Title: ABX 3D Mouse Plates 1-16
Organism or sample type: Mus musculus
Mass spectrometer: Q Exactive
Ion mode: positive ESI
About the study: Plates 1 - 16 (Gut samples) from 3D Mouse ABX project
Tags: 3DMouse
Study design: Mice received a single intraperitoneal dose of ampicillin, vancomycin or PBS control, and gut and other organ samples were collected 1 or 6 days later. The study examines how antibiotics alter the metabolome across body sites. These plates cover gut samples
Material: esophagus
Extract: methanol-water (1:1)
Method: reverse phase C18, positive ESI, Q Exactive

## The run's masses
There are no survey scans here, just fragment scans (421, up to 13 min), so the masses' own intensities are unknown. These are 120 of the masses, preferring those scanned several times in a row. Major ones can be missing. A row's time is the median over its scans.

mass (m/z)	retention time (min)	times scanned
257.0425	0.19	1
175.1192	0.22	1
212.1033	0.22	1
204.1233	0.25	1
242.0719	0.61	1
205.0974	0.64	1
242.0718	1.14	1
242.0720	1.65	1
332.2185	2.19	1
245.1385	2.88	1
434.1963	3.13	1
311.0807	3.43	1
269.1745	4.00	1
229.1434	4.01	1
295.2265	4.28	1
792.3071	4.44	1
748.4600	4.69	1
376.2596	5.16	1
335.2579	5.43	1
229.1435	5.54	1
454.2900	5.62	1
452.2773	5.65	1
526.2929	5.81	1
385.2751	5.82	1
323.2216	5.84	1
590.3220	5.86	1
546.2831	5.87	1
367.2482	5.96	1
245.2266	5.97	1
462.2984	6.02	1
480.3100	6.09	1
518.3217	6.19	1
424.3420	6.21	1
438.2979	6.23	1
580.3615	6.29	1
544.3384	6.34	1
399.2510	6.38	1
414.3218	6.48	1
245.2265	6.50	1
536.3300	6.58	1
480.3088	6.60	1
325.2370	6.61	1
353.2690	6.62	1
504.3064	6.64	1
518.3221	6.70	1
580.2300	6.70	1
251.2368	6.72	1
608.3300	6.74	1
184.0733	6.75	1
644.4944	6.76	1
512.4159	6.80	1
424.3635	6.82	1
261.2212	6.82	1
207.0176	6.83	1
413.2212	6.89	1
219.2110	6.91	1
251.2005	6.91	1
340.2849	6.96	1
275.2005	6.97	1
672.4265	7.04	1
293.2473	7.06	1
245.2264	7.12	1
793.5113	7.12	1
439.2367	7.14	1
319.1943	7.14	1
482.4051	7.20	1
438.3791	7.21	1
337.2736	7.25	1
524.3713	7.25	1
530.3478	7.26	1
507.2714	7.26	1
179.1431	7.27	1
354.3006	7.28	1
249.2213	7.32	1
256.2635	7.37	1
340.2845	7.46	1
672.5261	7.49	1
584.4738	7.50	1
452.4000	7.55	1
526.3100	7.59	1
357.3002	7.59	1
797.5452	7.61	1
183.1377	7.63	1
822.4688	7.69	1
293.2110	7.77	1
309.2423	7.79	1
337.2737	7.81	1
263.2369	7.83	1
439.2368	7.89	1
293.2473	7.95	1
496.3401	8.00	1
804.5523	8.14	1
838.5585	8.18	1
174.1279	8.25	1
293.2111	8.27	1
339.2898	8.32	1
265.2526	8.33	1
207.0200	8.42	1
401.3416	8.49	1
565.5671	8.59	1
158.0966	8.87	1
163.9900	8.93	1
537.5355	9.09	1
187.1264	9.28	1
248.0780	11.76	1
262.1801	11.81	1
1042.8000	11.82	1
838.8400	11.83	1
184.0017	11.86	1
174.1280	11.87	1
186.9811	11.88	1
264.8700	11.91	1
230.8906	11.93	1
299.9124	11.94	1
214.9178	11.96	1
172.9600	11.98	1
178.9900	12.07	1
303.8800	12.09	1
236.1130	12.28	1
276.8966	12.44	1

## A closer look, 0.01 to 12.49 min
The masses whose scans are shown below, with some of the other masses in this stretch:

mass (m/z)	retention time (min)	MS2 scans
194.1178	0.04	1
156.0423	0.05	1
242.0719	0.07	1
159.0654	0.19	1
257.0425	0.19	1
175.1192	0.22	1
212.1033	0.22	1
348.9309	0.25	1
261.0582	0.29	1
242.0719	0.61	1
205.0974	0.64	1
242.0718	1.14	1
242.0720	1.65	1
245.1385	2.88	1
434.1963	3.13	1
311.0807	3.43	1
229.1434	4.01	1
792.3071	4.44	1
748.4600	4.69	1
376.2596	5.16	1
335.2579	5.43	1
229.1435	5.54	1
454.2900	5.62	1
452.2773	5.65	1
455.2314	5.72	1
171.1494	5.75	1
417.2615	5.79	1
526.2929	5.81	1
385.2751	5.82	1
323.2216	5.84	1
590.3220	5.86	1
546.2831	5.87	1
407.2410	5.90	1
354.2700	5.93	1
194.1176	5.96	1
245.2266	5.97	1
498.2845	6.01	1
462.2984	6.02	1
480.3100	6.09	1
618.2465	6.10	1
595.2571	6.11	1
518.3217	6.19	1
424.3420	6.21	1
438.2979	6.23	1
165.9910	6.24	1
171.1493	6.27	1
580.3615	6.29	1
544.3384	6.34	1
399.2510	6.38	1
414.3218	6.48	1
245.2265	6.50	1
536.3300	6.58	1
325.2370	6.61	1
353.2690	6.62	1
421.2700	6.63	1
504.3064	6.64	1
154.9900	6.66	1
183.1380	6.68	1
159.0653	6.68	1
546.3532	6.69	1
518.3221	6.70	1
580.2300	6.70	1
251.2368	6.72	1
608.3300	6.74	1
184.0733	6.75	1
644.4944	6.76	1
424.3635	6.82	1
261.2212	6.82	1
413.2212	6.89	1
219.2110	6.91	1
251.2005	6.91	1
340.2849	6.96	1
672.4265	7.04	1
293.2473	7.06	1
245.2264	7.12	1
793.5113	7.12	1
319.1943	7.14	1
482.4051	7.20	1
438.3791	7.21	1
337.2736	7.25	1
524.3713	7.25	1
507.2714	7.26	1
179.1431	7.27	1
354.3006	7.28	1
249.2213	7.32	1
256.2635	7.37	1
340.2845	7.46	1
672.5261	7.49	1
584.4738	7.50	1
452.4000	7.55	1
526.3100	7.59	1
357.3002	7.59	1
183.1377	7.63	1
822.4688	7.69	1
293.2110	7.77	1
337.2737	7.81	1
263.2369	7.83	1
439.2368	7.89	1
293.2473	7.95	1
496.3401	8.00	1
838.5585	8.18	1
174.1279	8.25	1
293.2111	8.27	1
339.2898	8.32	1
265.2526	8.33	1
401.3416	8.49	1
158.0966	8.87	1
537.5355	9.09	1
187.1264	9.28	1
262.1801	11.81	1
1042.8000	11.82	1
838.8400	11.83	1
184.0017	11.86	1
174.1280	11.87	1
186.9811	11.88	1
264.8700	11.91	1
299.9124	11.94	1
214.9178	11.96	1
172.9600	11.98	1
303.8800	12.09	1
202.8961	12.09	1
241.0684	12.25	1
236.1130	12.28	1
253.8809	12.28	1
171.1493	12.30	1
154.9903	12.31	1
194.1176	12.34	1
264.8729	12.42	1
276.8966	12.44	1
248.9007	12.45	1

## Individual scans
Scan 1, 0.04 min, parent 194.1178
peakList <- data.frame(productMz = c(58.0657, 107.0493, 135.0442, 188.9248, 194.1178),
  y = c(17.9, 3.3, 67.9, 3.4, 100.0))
[M]+ of C11H16NO2; best candidate, uncertain: (4-carboxyphenyl)methyl-trimethylazanium, C[N+](C)(C)Cc1ccc(C(=O)O)cc1. Confidence 0.58.
Candidates for C11H16NO2 [M]+, with the chance of each:
- (4-carboxyphenyl)methyl-trimethylazanium, C[N+](C)(C)Cc1ccc(C(=O)O)cc1, p=58%
- (3-carboxyphenyl)methyl-trimethylazanium, C[N+](C)(C)Cc1cccc(C(=O)O)c1, p=6%
- none of these, p=36%
Peaks:
- 58.0657 = C3H8N+
- 107.0493 = C7H7O+ loss of C4H9NO
- 135.0442 = C8H7O2+ loss of C3H9N
- 194.1178 = C11H16NO2+ precursor

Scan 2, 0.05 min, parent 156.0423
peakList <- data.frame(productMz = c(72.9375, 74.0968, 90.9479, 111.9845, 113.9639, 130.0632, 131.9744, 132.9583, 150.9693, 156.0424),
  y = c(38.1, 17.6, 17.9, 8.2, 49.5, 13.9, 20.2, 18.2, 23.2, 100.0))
Likely inorganic or metal-containing ion. A better scan would help confirm this. Confidence 0.78.

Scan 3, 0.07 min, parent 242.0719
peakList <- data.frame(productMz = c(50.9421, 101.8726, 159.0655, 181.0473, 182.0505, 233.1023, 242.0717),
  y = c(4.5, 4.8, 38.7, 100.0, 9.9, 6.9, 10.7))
[M+Na]+ of C9H14O6, probably triacetin, CC(=O)OCC(COC(C)=O)OC(C)=O. The selected precursor is its M+1 isotope peak. Confidence 0.84.

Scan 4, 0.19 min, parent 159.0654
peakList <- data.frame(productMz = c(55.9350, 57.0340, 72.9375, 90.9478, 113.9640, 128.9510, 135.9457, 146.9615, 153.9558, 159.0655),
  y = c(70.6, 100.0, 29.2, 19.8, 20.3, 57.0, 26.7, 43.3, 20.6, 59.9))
Tentative composition C7H11O4+. Some main peaks are unassigned, so the spectrum may be mixed.

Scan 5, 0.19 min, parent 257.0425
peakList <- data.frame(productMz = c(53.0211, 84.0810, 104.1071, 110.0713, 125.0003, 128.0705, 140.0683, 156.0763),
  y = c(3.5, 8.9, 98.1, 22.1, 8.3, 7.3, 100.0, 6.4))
Tentative composition C7H14O8P+. Another ion of the same compound would help confirm this. Some main peaks are unassigned, so the spectrum may be mixed.

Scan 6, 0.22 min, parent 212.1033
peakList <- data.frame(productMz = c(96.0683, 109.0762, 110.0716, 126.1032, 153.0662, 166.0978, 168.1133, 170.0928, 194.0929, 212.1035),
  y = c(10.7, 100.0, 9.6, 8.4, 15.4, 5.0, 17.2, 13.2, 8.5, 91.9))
[M+H]+ of C9H13N3O3, probably N-Acetyl-3-methylhistidine, CC(=O)NC(Cc1cncn1C)C(=O)O. Confidence 0.71.
Candidates for C9H13N3O3 [M+H]+, with the chance of each:
- N-Acetyl-3-methylhistidine, CC(=O)NC(Cc1cncn1C)C(=O)O, p=71%
- N-Acetyl-1-methyl-histidine, CC(=O)NC(Cc1cn(C)cn1)C(=O)O, p=7%
- none of these, p=22%
Peaks:
- 109.0762 = C6H9N2+
- 110.0716 = C5H8N3+ histidine immonium
- 126.1032 = C6H12N3+ loss of C3H2O3
- 153.0662 = C7H9N2O2+ loss of C2H5NO
- 166.0978 = C8H12N3O+ loss of CH2O2
- 168.1133 = C8H14N3O+ loss of CO2
- 170.0928 = C7H12N3O2+ loss of C2H2O
- 194.0929 = C9H12N3O2+ loss of H2O
- 212.1035 = C9H14N3O3+ precursor

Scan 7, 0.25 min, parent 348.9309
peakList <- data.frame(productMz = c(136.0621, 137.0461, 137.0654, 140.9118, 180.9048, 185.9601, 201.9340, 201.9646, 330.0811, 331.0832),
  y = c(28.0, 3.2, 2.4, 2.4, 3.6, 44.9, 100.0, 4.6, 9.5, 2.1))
Likely inorganic or metal-containing ion. Confidence 0.80.

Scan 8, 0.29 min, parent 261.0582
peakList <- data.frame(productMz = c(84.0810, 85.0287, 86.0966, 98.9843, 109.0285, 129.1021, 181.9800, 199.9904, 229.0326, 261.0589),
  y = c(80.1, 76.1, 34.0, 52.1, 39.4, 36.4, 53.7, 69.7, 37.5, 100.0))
Mass differences fit CH4O to 229.0326. Fragments with one fitting formula: 109.0285 C6H5O2+, 85.0287 C4H5O2+.

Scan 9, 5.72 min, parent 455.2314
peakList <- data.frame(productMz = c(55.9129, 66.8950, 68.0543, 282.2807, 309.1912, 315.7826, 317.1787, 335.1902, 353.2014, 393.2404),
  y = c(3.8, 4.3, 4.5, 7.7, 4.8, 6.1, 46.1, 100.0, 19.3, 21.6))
Candidate ion formulas, none certain: C20H41O7P2+ 0.29.

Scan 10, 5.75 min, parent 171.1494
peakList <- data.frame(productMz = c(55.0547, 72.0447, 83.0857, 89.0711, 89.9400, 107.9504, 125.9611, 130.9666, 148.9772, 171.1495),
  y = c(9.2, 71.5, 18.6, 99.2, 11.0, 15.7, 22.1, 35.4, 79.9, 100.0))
[M+H]+ of C9H18N2O; a weak lead is 3-Cyclohexyl-1,1-dimethylurea, CN(C)C(=O)NC1CCCCC1 or something close to it. Confidence 0.65.
Candidates for C9H18N2O [M+H]+, with the chance of each:
- 3-Cyclohexyl-1,1-dimethylurea, CN(C)C(=O)NC1CCCCC1, p=35%
- none of these, p=65%
Peaks:
- 55.0547 = C4H7+
- 72.0447 = C3H6NO+ loss of C6H13N
- 83.0857 = C6H11+ loss of C3H8N2O
- 89.0711 = C3H9N2O+ loss of C6H10
- 171.1495 = C9H19N2O+ precursor

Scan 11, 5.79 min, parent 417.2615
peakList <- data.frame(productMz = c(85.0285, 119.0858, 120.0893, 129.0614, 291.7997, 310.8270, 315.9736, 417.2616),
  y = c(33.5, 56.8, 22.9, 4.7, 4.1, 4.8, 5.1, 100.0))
Ion C23H38NaO5+, likely [M+Na]+ of C23H38O5; structure open. A better scan would help confirm this. Confidence 0.75.
Candidates for C23H38O5 [M+Na]+, with the chance of each:
- Gemeprost, CCCCC(C)(C)C(O)C=CC1C(O)CC(=O)C1CCCCC=CC(=O)OC, p=17%
- none of these, p=83%
Peaks:
- 85.0285 = C4H5O2+
- 119.0858 = C9H11+
- 417.2616 = C23H38NaO5+ precursor

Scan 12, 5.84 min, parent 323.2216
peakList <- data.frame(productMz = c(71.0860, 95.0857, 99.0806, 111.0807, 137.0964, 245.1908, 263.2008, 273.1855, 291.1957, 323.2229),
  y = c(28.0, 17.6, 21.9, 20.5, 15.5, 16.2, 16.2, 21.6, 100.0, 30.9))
Ion C19H31O4+, likely [M+H]+ of C19H30O4; structure open. Confidence 0.80.
Peaks:
- 71.0860 = C5H11+
- 95.0857 = C7H11+
- 99.0806 = C6H11O+
- 111.0807 = C7H11O+
- 137.0964 = C9H13O+
- 245.1908 = C17H25O+ loss of C2H6O3
- 263.2008 = C17H27O2+ loss of C2H4O2
- 273.1855 = C18H25O2+
- 291.1957 = C18H27O3+ loss of CH4O
- 323.2229 = C19H31O4+ precursor

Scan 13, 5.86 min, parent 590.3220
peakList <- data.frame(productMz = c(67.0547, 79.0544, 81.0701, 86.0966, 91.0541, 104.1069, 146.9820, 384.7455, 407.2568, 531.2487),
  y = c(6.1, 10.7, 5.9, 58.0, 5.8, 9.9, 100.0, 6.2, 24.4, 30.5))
Tentatively the lipid LPC 22:6 (C30H50NO7P, [M+Na]+). Confidence 0.59.
Peaks:
- 67.0547 = C5H7+
- 79.0544 = C6H7+
- 81.0701 = C6H9+
- 86.0966 = C5H12N+
- 91.0541 = C7H7+
- 104.1069 = C5H14NO+
- 146.9820 = C2H5NaO4P+
- 531.2487 = C27H41NaO7P+ loss of C3H9N

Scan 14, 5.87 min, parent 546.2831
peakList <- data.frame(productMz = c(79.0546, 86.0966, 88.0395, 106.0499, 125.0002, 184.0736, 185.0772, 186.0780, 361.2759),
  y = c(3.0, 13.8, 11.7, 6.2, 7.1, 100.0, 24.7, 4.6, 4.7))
Tentatively the lipid LPS 20:4 (C26H44NO9P, [M+H]+). Confidence 0.67.
Peaks:
- 86.0966 = C5H12N+
- 88.0395 = C3H6NO2+
- 106.0499 = C3H8NO3+
- 125.0002 = C2H6O4P+
- 184.0736 = C5H15NO4P+

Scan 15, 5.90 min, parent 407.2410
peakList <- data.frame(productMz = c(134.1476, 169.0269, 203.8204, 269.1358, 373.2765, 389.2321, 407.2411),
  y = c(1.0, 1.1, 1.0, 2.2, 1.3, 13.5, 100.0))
Tentative composition C21H36NaO6+.

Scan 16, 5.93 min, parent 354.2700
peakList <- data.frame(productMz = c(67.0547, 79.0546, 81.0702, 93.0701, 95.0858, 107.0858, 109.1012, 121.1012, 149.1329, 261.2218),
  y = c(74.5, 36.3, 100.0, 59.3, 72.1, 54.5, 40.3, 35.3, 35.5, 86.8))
Fragments with one fitting formula: 149.1329 C11H17+, 121.1012 C9H13+, 109.1012 C8H13+, 107.0858 C8H11+, 95.0858 C7H11+, 93.0701 C7H9+, 81.0702 C6H9+, 79.0546 C6H7+, 67.0547 C5H7+.

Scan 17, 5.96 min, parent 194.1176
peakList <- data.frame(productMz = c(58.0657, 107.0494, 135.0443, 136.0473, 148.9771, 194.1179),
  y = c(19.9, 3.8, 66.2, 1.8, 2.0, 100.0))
[M]+ of C11H16NO2; best candidate, uncertain: (4-carboxyphenyl)methyl-trimethylazanium, C[N+](C)(C)Cc1ccc(C(=O)O)cc1. Confidence 0.58.
Candidates for C11H16NO2 [M]+, with the chance of each:
- (4-carboxyphenyl)methyl-trimethylazanium, C[N+](C)(C)Cc1ccc(C(=O)O)cc1, p=58%
- (3-carboxyphenyl)methyl-trimethylazanium, C[N+](C)(C)Cc1cccc(C(=O)O)c1, p=6%
- none of these, p=36%
Peaks:
- 58.0657 = C3H8N+
- 107.0494 = C7H7O+ loss of C4H9NO
- 135.0443 = C8H7O2+ loss of C3H9N
- 194.1179 = C11H16NO2+ precursor

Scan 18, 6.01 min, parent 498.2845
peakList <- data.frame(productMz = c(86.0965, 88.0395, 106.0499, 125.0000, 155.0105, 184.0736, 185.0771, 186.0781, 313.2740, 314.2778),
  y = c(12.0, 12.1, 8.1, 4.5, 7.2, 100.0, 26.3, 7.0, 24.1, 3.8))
Tentatively the lipid LPS 16:0 (C22H44NO9P, [M+H]+). Confidence 0.56.
Peaks:
- 86.0965 = C5H12N+
- 88.0395 = C3H6NO2+
- 106.0499 = C3H8NO3+
- 125.0000 = C2H6O4P+
- 155.0105 = C3H8O5P+
- 184.0736 = C5H15NO4P+
- 313.2740 = C19H37O3+

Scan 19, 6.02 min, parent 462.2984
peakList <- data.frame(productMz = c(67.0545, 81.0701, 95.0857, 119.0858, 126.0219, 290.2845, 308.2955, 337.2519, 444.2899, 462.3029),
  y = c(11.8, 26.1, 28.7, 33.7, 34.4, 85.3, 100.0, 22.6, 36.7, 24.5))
Tentative composition C23H45NO6P+. Confidence 0.69.
Peaks:
- 67.0545 = C5H7+
- 81.0701 = C6H9+
- 95.0857 = C7H11+
- 119.0858 = C9H11+
- 290.2845 = C20H36N+
- 308.2955 = C20H38NO+
- 337.2519 = C17H38O4P+
- 462.3029 = C23H45NO6P+ precursor

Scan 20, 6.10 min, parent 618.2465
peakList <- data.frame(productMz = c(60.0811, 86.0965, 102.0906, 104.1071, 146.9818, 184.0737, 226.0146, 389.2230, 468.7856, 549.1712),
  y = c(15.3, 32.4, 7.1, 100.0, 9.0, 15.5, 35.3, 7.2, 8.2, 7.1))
Fragments with one fitting formula: 104.1071 C5H14NO+, 86.0965 C5H12N+, 60.0811 C3H10N+. Often a marker: 104.1071 (choline); isomers are possible.

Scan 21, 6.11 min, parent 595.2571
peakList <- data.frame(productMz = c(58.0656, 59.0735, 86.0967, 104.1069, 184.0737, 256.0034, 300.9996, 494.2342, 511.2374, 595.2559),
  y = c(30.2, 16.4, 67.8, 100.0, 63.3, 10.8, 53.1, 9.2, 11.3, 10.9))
Fragments with one fitting formula: 104.1069 C5H14NO+, 86.0967 C5H12N+, 58.0656 C3H8N+. Often a marker: 104.1069 (choline); isomers are possible.

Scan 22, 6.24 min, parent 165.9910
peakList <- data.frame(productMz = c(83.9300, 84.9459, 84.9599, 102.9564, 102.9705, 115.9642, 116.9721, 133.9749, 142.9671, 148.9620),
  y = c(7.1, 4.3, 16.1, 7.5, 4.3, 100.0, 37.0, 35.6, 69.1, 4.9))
Likely inorganic or metal-containing ion. Confidence 0.80.

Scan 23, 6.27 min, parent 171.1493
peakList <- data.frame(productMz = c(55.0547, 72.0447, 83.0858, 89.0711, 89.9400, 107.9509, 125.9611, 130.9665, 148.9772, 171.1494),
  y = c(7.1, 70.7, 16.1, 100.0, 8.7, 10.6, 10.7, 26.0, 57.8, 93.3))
[M+H]+ of C9H18N2O; a weak lead is 3-Cyclohexyl-1,1-dimethylurea, CN(C)C(=O)NC1CCCCC1 or something close to it. Confidence 0.64.
Candidates for C9H18N2O [M+H]+, with the chance of each:
- 3-Cyclohexyl-1,1-dimethylurea, CN(C)C(=O)NC1CCCCC1, p=35%
- none of these, p=65%
Peaks:
- 55.0547 = C4H7+
- 72.0447 = C3H6NO+ loss of C6H13N
- 83.0858 = C6H11+ loss of C3H8N2O
- 89.0711 = C3H9N2O+ loss of C6H10
- 171.1494 = C9H19N2O+ precursor

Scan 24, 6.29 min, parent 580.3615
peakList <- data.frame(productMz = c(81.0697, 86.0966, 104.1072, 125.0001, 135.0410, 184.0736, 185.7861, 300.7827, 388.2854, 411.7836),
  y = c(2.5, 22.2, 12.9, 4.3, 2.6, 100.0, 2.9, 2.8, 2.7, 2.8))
Ion C28H55NO9P+, likely [M+H]+ of C28H54NO9P; structure open. Confidence 0.92. Likely class: Glycerophospholipids.
Peaks:
- 86.0966 = C5H12N+
- 104.1072 = C5H14NO+
- 125.0001 = C2H6O4P+
- 184.0736 = C5H15NO4P+

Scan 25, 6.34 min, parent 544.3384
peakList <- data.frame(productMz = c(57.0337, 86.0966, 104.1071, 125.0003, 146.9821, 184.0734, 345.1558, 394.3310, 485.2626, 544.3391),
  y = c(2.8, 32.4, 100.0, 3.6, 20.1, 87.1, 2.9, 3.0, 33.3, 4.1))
Tentatively the lipid LPC 20:4 (C28H50NO7P, [M+H]+). Confidence 0.60.
Peaks:
- 86.0966 = C5H12N+
- 104.1071 = C5H14NO+
- 184.0734 = C5H15NO4P+
- 544.3391 = C28H51NO7P+ precursor

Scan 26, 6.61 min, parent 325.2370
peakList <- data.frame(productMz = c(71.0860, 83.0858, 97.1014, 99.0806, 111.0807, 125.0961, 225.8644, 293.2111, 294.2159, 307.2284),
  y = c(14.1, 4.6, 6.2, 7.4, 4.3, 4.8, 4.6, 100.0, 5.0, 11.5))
Tentatively the lipid FA 18:3;O2 methyl ester (C19H32O4, [M+H]+). Confidence 0.66.
Peaks:
- 71.0860 = C5H11+
- 83.0858 = C6H11+
- 97.1014 = C7H13+
- 99.0806 = C6H11O+
- 111.0807 = C7H11O+
- 125.0961 = C8H13O+
- 293.2111 = C18H29O3+ loss of CH4O
- 307.2284 = C19H31O3+ loss of H2O

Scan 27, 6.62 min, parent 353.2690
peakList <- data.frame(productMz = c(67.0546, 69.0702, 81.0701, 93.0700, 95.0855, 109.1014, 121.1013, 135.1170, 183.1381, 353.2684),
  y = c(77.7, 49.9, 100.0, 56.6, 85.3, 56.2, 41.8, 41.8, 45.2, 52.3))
Tentatively the lipid MG 18:3 (C21H36O4, [M+H]+). Confidence 0.55.
Peaks:
- 67.0546 = C5H7+
- 69.0702 = C5H9+
- 81.0701 = C6H9+
- 93.0700 = C7H9+
- 95.0855 = C7H11+
- 109.1014 = C8H13+
- 121.1013 = C9H13+
- 135.1170 = C10H15+
- 183.1381 = C11H19O2+
- 353.2684 = C21H37O4+ precursor

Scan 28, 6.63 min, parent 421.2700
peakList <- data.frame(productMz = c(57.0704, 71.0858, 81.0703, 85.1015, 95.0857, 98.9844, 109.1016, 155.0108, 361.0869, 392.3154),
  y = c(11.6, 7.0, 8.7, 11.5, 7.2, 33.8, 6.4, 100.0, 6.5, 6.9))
Tentative composition C21H42O6P+. Confidence 0.74.
Candidates for C21H41O6P [M+H]+, with the chance of each:
- CPA(18:0/0:0), CCCCCCCCCCCCCCCCCC(=O)OCC1COP(=O)(O)O1, p=41%
- none of these, p=59%
Peaks:
- 57.0704 = C4H9+
- 71.0858 = C5H11+
- 81.0703 = C6H9+
- 85.1015 = C6H13+
- 95.0857 = C7H11+
- 98.9844 = H4O4P+
- 109.1016 = C8H13+
- 155.0108 = C3H8O5P+

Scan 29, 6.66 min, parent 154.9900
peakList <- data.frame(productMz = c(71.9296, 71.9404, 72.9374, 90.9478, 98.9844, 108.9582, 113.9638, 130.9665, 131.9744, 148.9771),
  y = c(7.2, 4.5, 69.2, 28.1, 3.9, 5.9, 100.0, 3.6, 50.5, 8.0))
Likely inorganic or metal-containing ion. Confidence 0.80.

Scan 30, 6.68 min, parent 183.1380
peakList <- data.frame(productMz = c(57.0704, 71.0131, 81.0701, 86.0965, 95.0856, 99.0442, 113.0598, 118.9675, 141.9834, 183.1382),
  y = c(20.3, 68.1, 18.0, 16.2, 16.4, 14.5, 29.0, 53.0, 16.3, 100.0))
Fragments with one fitting formula: 113.0598 C6H9O2+, 99.0442 C5H7O2+, 95.0856 C7H11+, 81.0701 C6H9+, 71.0131 C3H3O2+, 57.0704 C4H9+.

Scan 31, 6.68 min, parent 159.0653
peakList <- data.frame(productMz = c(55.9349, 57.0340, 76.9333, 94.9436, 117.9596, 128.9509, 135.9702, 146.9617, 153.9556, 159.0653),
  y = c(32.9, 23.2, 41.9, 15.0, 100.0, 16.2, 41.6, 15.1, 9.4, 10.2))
Ion C7H11O4+, likely [M+H]+ of C7H10O4; structure open. Some main peaks are unassigned, so the spectrum may be mixed.

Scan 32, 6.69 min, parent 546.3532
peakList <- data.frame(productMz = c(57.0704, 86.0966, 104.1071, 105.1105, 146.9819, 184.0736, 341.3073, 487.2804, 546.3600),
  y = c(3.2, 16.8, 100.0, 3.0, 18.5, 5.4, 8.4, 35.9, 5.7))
Ion C26H54NNaO7P+, likely [M+Na]+ of C26H54NO7P; structure open. Confidence 0.99.
Peaks:
- 86.0966 = C5H12N+
- 104.1071 = C5H14NO+
- 146.9819 = C2H5NaO4P+
- 487.2804 = C23H45NaO7P+ loss of C3H9N
- 546.3600 = C26H54NNaO7P+ precursor

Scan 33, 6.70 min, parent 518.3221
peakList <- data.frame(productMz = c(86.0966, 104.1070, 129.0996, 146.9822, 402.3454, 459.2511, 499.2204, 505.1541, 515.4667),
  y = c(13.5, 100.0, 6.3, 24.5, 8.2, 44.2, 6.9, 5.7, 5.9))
Probably LPC 16:0, C24H50NO7P, as [M+Na]+. Confidence 0.72.
Peaks:
- 86.0966 = C5H12N+
- 104.1070 = C5H14NO+
- 146.9822 = C2H5NaO4P+

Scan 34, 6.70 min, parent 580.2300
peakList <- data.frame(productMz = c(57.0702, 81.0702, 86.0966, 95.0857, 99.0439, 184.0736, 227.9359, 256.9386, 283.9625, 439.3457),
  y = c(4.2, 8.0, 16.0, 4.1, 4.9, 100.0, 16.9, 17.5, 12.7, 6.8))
Fragments with one fitting formula: 86.0966 C5H12N+, 81.0702 C6H9+.

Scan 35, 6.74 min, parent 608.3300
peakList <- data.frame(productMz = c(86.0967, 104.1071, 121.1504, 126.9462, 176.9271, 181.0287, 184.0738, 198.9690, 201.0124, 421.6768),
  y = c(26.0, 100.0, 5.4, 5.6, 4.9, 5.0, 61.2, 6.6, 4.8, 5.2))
Fragments with one fitting formula: 104.1071 C5H14NO+, 86.0967 C5H12N+. Often a marker: 104.1071 (choline); isomers are possible.

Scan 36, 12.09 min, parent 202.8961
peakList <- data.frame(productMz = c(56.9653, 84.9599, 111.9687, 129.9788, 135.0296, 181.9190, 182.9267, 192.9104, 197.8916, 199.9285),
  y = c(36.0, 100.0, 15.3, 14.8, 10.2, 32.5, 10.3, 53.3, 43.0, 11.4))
Likely inorganic or metal-containing ion. Confidence 0.80.

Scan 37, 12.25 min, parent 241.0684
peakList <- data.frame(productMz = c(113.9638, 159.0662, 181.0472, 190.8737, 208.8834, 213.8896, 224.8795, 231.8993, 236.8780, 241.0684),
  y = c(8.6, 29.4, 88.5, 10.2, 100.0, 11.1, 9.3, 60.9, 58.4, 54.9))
Composition C9H14NaO6+; not identified further. Some main peaks are unassigned, so the spectrum may be mixed.

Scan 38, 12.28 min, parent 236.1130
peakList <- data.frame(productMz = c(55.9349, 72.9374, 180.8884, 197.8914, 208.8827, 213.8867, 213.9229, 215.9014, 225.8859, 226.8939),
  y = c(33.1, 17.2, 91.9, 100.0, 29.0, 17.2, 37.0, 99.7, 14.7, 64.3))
Likely inorganic or metal-containing ion. Confidence 0.80.

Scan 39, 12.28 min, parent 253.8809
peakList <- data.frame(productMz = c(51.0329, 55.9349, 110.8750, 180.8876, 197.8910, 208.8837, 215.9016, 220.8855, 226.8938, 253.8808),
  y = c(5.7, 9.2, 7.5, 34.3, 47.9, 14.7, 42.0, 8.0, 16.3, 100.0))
Likely inorganic or metal-containing ion. Confidence 0.80.

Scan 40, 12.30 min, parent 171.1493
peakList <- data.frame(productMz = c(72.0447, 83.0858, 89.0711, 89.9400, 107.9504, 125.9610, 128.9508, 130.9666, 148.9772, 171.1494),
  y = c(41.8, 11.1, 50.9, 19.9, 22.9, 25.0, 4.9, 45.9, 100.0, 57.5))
Tentative composition C9H19N2O+. Some main peaks are unassigned, so the spectrum may be mixed.

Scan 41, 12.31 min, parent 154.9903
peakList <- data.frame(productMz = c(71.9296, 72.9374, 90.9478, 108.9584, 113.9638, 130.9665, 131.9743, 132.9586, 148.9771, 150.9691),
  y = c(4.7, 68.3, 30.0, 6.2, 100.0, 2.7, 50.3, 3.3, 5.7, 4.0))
Likely inorganic or metal-containing ion. Confidence 0.80.

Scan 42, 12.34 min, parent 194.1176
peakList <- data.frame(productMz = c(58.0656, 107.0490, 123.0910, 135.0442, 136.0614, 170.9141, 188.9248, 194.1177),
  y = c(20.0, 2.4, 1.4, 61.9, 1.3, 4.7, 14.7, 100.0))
[M]+ of C11H16NO2; a weak lead is (4-carboxyphenyl)methyl-trimethylazanium, C[N+](C)(C)Cc1ccc(C(=O)O)cc1 or something close to it. Confidence 0.52.
Candidates for C11H16NO2 [M]+, with the chance of each:
- (4-carboxyphenyl)methyl-trimethylazanium, C[N+](C)(C)Cc1ccc(C(=O)O)cc1, p=39%
- (3-carboxyphenyl)methyl-trimethylazanium, C[N+](C)(C)Cc1cccc(C(=O)O)c1, p=3%
- none of these, p=58%
Peaks:
- 58.0656 = C3H8N+
- 135.0442 = C8H7O2+ loss of C3H9N
- 194.1177 = C11H16NO2+ precursor

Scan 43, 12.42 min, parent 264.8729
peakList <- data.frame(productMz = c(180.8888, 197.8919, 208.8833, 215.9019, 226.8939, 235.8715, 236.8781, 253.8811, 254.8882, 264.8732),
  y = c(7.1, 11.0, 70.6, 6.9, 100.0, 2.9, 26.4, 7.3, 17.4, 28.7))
Likely inorganic or metal-containing ion. Confidence 0.80.

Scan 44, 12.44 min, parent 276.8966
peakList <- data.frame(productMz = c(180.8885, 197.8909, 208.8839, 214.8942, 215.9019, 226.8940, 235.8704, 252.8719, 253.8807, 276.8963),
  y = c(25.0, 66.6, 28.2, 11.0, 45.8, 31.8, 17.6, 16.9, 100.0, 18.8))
Likely inorganic or metal-containing ion. Confidence 0.80.

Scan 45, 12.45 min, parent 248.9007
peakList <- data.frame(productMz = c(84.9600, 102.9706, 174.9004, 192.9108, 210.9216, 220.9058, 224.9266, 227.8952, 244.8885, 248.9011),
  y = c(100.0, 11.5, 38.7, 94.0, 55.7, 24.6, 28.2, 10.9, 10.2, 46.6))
Likely inorganic or metal-containing ion. Confidence 0.80.

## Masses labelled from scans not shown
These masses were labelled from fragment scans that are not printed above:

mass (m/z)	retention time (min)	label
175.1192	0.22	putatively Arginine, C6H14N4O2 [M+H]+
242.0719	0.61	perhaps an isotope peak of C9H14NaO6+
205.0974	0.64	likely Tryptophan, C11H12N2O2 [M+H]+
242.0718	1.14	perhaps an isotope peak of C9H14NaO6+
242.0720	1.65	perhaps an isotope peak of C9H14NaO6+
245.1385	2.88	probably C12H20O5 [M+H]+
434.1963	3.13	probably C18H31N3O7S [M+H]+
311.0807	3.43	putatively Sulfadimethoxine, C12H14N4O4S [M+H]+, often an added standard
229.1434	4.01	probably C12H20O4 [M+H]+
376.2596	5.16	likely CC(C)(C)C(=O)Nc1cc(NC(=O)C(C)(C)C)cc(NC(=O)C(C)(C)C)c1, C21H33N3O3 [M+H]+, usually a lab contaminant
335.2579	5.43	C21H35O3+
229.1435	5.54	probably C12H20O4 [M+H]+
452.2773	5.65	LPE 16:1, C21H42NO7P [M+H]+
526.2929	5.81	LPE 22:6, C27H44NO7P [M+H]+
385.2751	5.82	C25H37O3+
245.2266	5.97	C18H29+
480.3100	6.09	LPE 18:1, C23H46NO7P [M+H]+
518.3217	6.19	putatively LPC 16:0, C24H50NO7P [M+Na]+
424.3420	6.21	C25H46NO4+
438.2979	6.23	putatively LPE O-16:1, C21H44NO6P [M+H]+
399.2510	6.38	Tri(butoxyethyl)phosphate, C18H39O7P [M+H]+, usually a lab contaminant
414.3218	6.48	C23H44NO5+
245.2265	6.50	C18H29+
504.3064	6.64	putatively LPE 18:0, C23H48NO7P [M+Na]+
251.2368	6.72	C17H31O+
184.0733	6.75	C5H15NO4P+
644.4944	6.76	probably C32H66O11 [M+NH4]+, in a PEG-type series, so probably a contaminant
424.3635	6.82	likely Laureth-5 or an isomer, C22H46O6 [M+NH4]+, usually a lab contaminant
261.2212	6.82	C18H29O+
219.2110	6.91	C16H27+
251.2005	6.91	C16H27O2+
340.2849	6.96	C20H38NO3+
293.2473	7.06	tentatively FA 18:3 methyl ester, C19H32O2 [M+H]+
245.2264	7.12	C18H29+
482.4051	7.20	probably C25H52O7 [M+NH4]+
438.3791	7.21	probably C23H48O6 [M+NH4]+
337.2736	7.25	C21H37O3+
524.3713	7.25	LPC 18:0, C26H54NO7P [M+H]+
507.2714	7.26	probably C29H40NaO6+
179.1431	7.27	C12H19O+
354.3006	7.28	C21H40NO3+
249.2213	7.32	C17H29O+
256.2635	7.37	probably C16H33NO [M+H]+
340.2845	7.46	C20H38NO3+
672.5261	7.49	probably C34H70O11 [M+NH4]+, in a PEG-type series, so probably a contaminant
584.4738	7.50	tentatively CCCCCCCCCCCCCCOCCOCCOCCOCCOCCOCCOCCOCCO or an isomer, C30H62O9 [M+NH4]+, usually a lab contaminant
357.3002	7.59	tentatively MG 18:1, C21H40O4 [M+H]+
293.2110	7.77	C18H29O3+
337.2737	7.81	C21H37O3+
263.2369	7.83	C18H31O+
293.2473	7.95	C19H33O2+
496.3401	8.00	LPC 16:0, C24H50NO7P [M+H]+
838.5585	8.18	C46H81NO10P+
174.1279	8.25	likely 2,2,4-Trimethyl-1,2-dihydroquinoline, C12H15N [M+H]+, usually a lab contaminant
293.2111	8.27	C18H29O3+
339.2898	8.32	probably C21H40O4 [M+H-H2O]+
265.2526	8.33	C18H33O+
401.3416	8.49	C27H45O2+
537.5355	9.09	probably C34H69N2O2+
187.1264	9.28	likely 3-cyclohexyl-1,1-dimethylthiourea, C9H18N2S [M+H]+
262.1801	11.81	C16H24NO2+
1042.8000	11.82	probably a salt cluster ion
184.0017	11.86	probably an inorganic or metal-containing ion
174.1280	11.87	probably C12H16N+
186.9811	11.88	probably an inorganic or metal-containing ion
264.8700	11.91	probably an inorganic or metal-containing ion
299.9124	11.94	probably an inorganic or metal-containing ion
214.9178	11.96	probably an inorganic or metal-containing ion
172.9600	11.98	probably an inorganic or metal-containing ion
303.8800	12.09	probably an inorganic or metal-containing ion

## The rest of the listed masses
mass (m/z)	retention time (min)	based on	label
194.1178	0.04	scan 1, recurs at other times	tentatively (4-carboxyphenyl)methyl-trimethylazanium, C11H16NO2 [M]+, usually a lab contaminant (perhaps background, or a peak's tail)
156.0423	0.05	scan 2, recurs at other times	probably an inorganic or metal-containing ion (perhaps background, or a peak's tail)
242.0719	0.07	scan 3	perhaps an isotope peak of C9H14NaO6+
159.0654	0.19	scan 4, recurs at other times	tentatively C7H11O4+ (the spectrum may be mixed) (perhaps background, or a peak's tail)
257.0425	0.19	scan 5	tentatively C7H14O8P+ (the spectrum may be mixed)
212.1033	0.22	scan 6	likely N-Acetyl-3-methylhistidine, C9H13N3O3 [M+H]+
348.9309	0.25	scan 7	probably an inorganic or metal-containing ion
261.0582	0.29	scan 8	not assigned
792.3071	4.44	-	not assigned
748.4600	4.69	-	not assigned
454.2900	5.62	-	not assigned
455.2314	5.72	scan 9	not assigned
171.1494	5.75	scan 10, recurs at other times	tentatively 3-Cyclohexyl-1,1-dimethylurea or an isomer, C9H18N2O [M+H]+ (perhaps background, or a peak's tail)
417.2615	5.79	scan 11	probably C23H38O5 [M+Na]+
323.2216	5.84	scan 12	probably C19H30O4 [M+H]+
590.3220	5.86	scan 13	tentatively LPC 22:6, C30H50NO7P [M+Na]+
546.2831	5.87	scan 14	tentatively LPS 20:4, C26H44NO9P [M+H]+
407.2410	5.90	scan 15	tentatively C21H36NaO6+
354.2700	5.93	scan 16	not assigned
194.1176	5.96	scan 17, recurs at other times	tentatively (4-carboxyphenyl)methyl-trimethylazanium, C11H16NO2 [M]+, usually a lab contaminant (perhaps background, or a peak's tail)
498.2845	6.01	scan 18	tentatively LPS 16:0, C22H44NO9P [M+H]+
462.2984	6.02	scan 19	tentatively C23H45NO6P+
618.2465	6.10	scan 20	not assigned
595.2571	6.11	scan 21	not assigned
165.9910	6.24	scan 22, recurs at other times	probably an inorganic or metal-containing ion (perhaps background, or a peak's tail)
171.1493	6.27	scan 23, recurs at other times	tentatively 3-Cyclohexyl-1,1-dimethylurea or an isomer, C9H18N2O [M+H]+ (perhaps background, or a peak's tail)
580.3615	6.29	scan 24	probably C28H54NO9P [M+H]+
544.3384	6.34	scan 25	tentatively LPC 20:4, C28H50NO7P [M+H]+
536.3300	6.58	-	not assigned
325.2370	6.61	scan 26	tentatively FA 18:3;O2 methyl ester, C19H32O4 [M+H]+
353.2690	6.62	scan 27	tentatively MG 18:3, C21H36O4 [M+H]+
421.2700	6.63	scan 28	tentatively C21H42O6P+
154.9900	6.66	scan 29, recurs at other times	probably an inorganic or metal-containing ion (perhaps background, or a peak's tail)
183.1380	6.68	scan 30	not assigned
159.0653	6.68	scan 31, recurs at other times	probably C7H10O4 [M+H]+ (the spectrum may be mixed) (perhaps background, or a peak's tail)
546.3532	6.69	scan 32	probably C26H54NO7P [M+Na]+
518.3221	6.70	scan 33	likely LPC 16:0, C24H50NO7P [M+Na]+
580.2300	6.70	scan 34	not assigned
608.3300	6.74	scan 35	not assigned
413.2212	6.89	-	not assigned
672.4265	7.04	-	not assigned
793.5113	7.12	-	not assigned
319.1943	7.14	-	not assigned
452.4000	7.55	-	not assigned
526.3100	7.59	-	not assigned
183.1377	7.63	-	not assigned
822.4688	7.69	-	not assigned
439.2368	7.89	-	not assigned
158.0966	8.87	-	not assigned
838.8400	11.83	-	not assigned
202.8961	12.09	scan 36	probably an inorganic or metal-containing ion
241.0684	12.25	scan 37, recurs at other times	probably C9H14NaO6+ (the spectrum may be mixed) (perhaps background, or a peak's tail)
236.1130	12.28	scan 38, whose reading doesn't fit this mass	not assigned
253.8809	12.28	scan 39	probably an inorganic or metal-containing ion
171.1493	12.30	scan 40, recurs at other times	tentatively C9H19N2O+ (the spectrum may be mixed) (perhaps background, or a peak's tail)
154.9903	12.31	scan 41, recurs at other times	probably an inorganic or metal-containing ion (perhaps background, or a peak's tail)
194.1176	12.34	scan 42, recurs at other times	tentatively (4-carboxyphenyl)methyl-trimethylazanium or an isomer, C11H16NO2 [M]+, usually a lab contaminant (perhaps background, or a peak's tail)
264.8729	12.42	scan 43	probably an inorganic or metal-containing ion
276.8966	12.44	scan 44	probably an inorganic or metal-containing ion
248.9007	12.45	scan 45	probably an inorganic or metal-containing ion